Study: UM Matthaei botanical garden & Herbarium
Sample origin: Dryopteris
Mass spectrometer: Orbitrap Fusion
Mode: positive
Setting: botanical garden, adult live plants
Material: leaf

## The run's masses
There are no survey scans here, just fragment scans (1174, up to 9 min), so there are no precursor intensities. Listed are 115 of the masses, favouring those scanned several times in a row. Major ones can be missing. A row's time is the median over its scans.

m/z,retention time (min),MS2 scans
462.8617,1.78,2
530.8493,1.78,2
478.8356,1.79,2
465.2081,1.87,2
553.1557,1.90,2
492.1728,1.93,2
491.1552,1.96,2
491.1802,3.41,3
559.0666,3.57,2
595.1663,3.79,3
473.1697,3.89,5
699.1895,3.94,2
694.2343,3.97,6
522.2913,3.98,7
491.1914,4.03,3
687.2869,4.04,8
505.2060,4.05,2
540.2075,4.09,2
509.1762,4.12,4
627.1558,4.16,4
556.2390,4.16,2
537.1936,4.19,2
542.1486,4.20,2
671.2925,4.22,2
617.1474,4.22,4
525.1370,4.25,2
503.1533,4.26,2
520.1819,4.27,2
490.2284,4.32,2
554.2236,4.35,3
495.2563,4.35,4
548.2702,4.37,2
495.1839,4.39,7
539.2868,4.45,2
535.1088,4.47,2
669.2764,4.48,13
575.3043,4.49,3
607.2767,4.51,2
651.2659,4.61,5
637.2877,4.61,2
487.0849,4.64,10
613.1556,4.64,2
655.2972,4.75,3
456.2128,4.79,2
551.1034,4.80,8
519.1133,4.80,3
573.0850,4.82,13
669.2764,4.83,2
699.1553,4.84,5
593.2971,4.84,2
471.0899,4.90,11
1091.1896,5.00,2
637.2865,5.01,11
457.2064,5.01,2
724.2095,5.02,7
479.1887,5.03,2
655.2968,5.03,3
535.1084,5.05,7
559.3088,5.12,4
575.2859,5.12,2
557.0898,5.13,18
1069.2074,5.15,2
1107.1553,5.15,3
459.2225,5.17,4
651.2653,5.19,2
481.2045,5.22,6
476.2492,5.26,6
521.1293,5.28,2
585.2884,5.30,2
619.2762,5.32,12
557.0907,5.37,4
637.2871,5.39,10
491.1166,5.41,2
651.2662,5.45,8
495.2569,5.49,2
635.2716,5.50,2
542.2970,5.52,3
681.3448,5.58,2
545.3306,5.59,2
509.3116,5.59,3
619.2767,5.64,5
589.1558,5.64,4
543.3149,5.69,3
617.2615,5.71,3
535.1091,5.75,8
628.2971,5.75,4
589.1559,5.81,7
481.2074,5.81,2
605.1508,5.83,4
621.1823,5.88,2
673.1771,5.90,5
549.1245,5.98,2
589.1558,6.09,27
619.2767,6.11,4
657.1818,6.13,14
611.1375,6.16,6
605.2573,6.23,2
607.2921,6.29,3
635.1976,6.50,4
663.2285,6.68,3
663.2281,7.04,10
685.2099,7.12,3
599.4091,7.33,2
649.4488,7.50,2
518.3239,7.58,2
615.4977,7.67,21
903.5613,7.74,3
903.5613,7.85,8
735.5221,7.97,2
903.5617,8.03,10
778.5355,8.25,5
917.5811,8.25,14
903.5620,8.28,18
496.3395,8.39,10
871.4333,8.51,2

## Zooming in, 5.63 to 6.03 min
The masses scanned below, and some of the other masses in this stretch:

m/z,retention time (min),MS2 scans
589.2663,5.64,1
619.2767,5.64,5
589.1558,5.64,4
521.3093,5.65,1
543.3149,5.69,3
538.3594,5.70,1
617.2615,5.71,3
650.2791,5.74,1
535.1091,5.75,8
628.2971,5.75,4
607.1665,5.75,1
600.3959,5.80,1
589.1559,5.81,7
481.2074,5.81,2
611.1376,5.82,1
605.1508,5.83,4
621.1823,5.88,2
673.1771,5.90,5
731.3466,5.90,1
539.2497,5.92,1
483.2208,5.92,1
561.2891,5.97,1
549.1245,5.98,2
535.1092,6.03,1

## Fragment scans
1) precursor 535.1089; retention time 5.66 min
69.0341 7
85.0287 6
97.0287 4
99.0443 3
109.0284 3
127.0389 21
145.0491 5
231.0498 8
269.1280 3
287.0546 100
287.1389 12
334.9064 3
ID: Tentatively UNII-Y21Y84KXUM, O=C(O)CC(=O)OCC1OC(Oc2c(-c3ccc(O)cc3)oc3cc(O)cc(O)c3c2=O)C(O)C(O)C1O or a related isomer (C24H22O14, [M+H]+).
Ranked candidates for C24H22O14 [M+H]+:
  UNII-Y21Y84KXUM, O=C(O)CC(=O)OCC1OC(Oc2c(-c3ccc(O)cc3)oc3cc(O)cc(O)c3c2=O)C(O)C(O)C1O (0.21)
  not listed (0.79)

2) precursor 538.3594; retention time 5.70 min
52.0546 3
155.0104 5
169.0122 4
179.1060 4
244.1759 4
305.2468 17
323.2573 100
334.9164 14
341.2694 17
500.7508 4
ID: No annotation.

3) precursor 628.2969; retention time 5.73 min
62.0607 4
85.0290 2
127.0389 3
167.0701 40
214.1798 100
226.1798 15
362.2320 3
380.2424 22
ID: Ion formula probably C30H46NO13+.

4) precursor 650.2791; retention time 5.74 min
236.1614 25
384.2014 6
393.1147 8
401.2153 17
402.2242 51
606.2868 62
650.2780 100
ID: Ion formula probably C30H45NNaO13+. Another ion of the same compound would help confirm this.

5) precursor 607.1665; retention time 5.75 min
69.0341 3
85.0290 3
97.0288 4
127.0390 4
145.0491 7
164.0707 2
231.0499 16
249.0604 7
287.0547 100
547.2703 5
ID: Tentatively CC(=O)OC1C(CO)OC(Oc2c(-c3ccc(O)cc3)oc3cc(OC4OC(C)C(O)C(O)C4O)cc(O)c3c2=O)C1O or a related isomer (C28H30O15, [M+H]+). Class: Flavonoids.

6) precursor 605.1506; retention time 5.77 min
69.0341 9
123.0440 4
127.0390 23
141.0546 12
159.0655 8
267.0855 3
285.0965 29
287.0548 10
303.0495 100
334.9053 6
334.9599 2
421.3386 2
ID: Assigned ions: 303.0495 C15H11O7+, 287.0548 C15H11O6+, 285.0965 C13H17O7+, 141.0546 C7H9O3+, 127.0390 C6H7O3+, 69.0341 C4H5O+. Likely formula C28H28O15 ([M+H]+, ion C28H29O15+).

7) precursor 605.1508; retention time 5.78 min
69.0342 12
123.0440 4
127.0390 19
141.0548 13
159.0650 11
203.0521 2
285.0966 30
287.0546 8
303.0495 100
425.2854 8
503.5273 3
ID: Likely formula C28H28O15 ([M+H]+, ion C28H29O15+).

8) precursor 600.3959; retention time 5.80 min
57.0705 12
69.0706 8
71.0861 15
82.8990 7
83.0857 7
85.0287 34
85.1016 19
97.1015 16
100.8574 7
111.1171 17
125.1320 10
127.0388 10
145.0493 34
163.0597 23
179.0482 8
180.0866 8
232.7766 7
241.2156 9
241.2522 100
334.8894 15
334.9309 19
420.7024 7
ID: Small ions: 111.1171 C8H15+, 97.1015 C7H13+, 85.1016 C6H13+, 85.0287 C4H5O2+, 71.0861 C5H11+.

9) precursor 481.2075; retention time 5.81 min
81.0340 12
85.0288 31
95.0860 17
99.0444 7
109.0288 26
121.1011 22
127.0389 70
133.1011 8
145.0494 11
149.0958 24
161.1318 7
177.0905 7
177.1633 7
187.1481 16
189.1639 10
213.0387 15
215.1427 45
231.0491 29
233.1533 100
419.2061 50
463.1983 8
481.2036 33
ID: Ion formula C24H33O10+; adduct and structure open.

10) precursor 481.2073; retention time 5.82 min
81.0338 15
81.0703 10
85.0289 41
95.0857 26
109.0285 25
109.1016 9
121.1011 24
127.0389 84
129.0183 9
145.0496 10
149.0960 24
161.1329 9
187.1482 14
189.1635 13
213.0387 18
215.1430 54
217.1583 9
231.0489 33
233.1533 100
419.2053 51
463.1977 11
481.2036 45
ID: Ion formula C24H33O10+; adduct and structure open.

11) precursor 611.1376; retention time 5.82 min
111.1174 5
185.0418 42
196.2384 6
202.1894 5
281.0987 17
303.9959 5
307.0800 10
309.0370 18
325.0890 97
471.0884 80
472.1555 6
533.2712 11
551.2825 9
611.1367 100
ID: Likely formula C28H28O14 ([M+Na]+, ion C28H28NaO14+).

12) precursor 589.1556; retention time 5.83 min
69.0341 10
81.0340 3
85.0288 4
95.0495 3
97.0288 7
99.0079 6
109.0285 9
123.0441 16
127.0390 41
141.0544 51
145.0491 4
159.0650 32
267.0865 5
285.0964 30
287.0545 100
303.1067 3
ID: Appears at about the same time as scan 11, and together they fit one molecule, C28H28O14, as [M+Na]+ there and [M+H]+ here. So this ion is probably C28H29O14+.

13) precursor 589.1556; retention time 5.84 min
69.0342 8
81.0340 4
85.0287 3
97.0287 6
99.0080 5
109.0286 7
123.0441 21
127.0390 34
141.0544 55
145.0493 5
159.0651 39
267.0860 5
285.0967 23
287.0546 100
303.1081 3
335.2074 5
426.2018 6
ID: Elutes with scan 11, and the two masses fit one molecule, C28H28O14, as [M+Na]+ there and [M+H]+ here. The ion is then C28H29O14+.

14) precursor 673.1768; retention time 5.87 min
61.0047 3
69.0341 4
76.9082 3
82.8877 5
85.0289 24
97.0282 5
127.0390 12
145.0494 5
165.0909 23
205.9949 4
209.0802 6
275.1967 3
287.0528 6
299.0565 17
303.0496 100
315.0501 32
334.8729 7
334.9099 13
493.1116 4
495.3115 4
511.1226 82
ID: Precursor loses C6H10O5 to 511.1226. Likely formula C32H32O16 ([M+H]+, ion C32H33O16+).

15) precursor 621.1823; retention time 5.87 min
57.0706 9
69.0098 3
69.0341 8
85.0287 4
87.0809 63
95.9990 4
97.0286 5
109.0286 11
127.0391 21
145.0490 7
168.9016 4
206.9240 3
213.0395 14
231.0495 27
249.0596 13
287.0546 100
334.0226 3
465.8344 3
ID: Ion formula probably C29H33O15+.

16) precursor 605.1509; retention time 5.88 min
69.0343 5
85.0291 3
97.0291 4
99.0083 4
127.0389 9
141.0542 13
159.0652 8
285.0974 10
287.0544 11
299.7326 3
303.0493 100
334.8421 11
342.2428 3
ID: Assigned product ions: 303.0493 C15H11O7+, 287.0544 C15H11O6+, 285.0974 C13H17O7+, 159.0652 C7H11O4+, 141.0542 C7H9O3+, 127.0389 C6H7O3+. Likely formula C28H28O15 ([M+H]+, ion C28H29O15+).

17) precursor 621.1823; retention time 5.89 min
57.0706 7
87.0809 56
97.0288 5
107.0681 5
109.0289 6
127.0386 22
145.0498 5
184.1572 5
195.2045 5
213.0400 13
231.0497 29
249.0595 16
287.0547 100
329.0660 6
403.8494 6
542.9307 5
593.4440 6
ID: Fragment formulas: 287.0547 C15H11O6+, 249.0595 C9H13O8+, 231.0497 C9H11O7+, 213.0400 C9H9O6+, 127.0386 C6H7O3+, 87.0809 C5H11O+. Ion formula probably C29H33O15+.

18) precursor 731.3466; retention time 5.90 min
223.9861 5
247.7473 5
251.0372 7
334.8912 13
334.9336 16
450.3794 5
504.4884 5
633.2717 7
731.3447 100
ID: Ion formula probably C35H55O16+. Another ion of the same compound would help confirm this.

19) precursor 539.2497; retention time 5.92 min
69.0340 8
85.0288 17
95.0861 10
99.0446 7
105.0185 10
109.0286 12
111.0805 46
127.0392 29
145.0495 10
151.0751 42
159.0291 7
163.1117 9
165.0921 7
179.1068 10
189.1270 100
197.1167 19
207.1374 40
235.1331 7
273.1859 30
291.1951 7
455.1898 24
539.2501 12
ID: Ion formula probably C27H39O11+. Another ion of the same compound would help confirm this.

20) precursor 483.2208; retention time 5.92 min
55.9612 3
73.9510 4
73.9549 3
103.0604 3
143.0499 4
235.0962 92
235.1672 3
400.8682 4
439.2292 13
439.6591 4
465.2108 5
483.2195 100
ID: Tentative formulas, best first: C22H36NaO10+ 0.73. The first would be C22H36O10 as [M+Na]+. If C22H36NaO10+: fragments: 465.2108 C22H34NaO9+, 439.2292 C21H36NaO8+, 235.0962 C13H15O4+.

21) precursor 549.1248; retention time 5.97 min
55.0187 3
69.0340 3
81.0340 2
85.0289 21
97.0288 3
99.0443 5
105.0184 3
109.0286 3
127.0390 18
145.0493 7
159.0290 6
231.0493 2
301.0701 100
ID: Likely formula C25H24O14 ([M+H]+, ion C25H25O14+). Class: Flavonoids.
Ranked candidates for C25H24O14 [M+H]+:
  COc1cc(O)c2c(=O)c(OC3OC(COC(=O)CC(=O)O)C(O)C(O)C3O)c(-c3ccc(O)cc3)oc2c1 (in silico) (0.12)
  not listed (0.88)

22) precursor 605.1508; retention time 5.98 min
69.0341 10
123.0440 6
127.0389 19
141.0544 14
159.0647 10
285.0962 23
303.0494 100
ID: Ion formula probably C28H29O15+.

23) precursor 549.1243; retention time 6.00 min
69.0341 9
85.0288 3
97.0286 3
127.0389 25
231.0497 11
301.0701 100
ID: Likely formula C25H24O14 ([M+H]+, ion C25H25O14+).
Ranked candidates for C25H24O14 [M+H]+:
  COc1cc(O)c2c(=O)c(OC3OC(COC(=O)CC(=O)O)C(O)C(O)C3O)c(-c3ccc(O)cc3)oc2c1 (in silico) (0.12)
  not listed (0.88)

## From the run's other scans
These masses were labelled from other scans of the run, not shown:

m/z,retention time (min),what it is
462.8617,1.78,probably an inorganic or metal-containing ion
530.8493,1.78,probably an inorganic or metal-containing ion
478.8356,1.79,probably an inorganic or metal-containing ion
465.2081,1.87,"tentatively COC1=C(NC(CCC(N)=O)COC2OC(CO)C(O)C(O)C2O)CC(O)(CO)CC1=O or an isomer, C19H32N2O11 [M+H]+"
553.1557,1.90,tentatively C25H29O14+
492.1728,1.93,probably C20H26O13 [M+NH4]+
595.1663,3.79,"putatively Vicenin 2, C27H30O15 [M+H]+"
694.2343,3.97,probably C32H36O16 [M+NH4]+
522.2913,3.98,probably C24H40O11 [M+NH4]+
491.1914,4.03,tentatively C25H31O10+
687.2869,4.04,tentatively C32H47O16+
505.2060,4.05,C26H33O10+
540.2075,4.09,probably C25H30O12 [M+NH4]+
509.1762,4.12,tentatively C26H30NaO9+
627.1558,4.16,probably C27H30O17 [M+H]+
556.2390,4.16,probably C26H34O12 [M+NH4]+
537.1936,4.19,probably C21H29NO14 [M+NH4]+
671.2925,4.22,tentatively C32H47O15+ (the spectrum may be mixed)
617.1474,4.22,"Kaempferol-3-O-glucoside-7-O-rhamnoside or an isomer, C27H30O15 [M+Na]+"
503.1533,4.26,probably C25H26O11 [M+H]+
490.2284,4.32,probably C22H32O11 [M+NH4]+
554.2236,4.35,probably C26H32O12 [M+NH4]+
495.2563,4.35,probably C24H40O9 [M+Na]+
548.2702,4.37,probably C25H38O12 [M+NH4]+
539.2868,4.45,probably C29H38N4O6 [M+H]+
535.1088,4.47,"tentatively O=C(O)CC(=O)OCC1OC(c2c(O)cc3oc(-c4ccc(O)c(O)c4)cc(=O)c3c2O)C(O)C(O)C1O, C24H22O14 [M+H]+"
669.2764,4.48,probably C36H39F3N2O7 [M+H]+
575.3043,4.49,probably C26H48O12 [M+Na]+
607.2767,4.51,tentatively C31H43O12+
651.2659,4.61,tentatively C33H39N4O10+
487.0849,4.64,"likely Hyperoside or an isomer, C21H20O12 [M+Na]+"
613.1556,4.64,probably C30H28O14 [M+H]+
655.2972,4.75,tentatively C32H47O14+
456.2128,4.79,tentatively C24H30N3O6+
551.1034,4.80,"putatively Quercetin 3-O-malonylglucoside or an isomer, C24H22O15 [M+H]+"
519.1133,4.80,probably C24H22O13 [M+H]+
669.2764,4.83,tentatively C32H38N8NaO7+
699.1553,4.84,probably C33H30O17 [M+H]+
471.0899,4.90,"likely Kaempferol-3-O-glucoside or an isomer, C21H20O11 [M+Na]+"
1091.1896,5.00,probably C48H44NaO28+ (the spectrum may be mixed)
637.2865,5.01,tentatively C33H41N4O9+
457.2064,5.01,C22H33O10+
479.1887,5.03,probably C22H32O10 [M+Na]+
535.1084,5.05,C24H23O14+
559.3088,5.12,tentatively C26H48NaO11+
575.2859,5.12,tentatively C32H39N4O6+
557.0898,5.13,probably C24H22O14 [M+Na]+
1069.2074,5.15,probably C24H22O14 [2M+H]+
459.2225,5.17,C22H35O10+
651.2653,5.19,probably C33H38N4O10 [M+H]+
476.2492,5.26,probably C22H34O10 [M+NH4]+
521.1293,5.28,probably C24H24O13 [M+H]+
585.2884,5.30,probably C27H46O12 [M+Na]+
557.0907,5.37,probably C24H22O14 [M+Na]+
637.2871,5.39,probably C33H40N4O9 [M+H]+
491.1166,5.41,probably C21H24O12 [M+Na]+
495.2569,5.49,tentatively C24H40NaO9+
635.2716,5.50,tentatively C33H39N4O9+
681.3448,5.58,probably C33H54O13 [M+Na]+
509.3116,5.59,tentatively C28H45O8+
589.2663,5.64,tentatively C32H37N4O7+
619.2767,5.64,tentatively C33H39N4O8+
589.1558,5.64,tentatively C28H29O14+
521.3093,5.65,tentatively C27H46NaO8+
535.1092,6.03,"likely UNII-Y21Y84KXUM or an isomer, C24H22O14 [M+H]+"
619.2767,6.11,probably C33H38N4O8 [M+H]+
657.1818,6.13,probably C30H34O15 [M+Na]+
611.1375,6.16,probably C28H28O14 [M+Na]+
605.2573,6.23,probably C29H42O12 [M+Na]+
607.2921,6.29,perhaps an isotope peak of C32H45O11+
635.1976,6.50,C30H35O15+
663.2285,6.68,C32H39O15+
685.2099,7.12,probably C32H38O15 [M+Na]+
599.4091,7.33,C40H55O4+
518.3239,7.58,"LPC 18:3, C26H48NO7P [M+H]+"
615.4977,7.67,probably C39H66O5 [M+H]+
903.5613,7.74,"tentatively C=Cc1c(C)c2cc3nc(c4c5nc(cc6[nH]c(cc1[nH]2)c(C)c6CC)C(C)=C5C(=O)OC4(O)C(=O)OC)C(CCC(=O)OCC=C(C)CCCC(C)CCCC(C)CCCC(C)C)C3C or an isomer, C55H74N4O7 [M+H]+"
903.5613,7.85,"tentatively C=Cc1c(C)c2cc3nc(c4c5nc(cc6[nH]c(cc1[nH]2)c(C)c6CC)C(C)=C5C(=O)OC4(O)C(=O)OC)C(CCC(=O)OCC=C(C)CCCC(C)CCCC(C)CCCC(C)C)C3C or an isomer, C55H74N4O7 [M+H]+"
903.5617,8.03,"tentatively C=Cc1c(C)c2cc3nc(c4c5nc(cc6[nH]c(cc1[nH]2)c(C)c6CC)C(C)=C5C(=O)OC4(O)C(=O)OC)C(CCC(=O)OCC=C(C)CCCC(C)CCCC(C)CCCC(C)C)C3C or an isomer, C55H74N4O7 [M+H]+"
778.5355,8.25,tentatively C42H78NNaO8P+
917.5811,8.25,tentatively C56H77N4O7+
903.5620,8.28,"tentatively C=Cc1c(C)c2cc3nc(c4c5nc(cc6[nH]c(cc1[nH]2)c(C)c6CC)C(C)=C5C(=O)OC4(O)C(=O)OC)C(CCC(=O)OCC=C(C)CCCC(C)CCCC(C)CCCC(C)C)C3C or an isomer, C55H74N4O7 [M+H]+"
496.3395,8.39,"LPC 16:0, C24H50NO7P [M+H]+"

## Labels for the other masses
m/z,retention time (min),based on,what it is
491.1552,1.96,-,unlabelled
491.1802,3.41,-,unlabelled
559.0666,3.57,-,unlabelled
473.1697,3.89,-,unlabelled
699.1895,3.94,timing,probably [M+Na]+ of the molecule that gives 694.2343 (C32H36O16)
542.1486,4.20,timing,probably [M+Na]+ of the molecule that gives 537.1936 (C21H29NO14)
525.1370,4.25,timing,probably [M+Na]+ of the molecule that gives 503.1533 (C25H26O11)
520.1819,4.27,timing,probably [M+NH4]+ of the molecule that gives 503.1533 (C25H26O11)
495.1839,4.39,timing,probably [M+Na]+ of the molecule that gives 490.2284 (C22H32O11)
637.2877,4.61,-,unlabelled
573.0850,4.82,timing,probably [M+Na]+ of the molecule that gives 551.1034 (putatively Quercetin 3-O-malonylglucoside or an isomer)
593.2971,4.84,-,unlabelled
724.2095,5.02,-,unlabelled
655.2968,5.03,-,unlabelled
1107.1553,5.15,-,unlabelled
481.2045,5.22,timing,probably [M+Na]+ of the molecule that gives 476.2492 (C22H34O10)
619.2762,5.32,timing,probably [M+H-H2O]+ of the molecule that gives 637.2871 (C33H40N4O9)
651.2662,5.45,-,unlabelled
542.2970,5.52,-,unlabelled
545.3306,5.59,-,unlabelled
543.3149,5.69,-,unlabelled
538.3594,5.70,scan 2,unlabelled
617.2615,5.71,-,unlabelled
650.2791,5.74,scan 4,tentatively C30H45NNaO13+
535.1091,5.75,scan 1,"tentatively UNII-Y21Y84KXUM or an isomer, C24H22O14 [M+H]+"
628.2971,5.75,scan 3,tentatively C30H46NO13+
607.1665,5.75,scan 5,"tentatively CC(=O)OC1C(CO)OC(Oc2c(-c3ccc(O)cc3)oc3cc(OC4OC(C)C(O)C(O)C4O)cc(O)c3c2=O)C1O or an isomer, C28H30O15 [M+H]+"
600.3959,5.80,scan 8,unlabelled
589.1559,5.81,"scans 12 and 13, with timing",probably [M+H]+ of the molecule that gives 611.1376 (C28H28O14)
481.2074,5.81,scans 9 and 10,C24H33O10+
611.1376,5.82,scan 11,probably C28H28O14 [M+Na]+
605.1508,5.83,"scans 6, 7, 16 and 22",probably C28H28O15 [M+H]+
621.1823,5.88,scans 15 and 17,tentatively C29H33O15+
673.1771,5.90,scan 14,probably C32H32O16 [M+H]+
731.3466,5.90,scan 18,tentatively C35H55O16+
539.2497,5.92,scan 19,tentatively C27H39O11+
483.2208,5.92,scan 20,unlabelled
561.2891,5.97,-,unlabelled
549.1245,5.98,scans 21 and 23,probably C25H24O14 [M+H]+
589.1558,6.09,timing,probably [M+H]+ of the molecule that gives 611.1375 (C28H28O14)
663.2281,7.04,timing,probably [M+H]+ of the molecule that gives 685.2099 (C32H38O15)
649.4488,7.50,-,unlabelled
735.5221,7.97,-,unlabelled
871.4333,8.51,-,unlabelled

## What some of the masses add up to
- At 3.97 min, 2 masses probably come from one molecule, C32H36O16: 694.2343 [M+NH4]+ and 699.1895 [M+Na]+.
- At 4.19 min, 2 masses probably come from one molecule, C21H29NO14: 537.1936 [M+NH4]+ and 542.1486 [M+Na]+.
- At 4.26 min, 3 masses probably come from one molecule, C25H26O11: 503.1533 [M+H]+, 525.1370 [M+Na]+ and 520.1819 [M+NH4]+.
- At 4.32 min, 2 masses probably come from one molecule, C22H32O11: 490.2284 [M+NH4]+ and 495.1839 [M+Na]+.
- At 4.80 min, 2 masses probably come from one molecule, putatively Quercetin 3-O-malonylglucoside or an isomer (C24H22O15): 551.1034 [M+H]+ and 573.0850 [M+Na]+.
- At 5.26 min, 2 masses probably come from one molecule, C22H34O10: 476.2492 [M+NH4]+ and 481.2045 [M+Na]+.
- At 5.39 min, 2 masses probably come from one molecule, C33H40N4O9: 637.2871 [M+H]+ and 619.2762 [M+H-H2O]+.
- At 5.82 min, 2 masses probably come from one molecule, C28H28O14: 611.1376 [M+Na]+ and 589.1559 [M+H]+.
- At 6.16 min, 2 masses probably come from one molecule, C28H28O14: 611.1375 [M+Na]+ and 589.1558 [M+H]+.
- At 7.12 min, 2 masses probably come from one molecule, C32H38O15: 685.2099 [M+Na]+ and 663.2281 [M+H]+.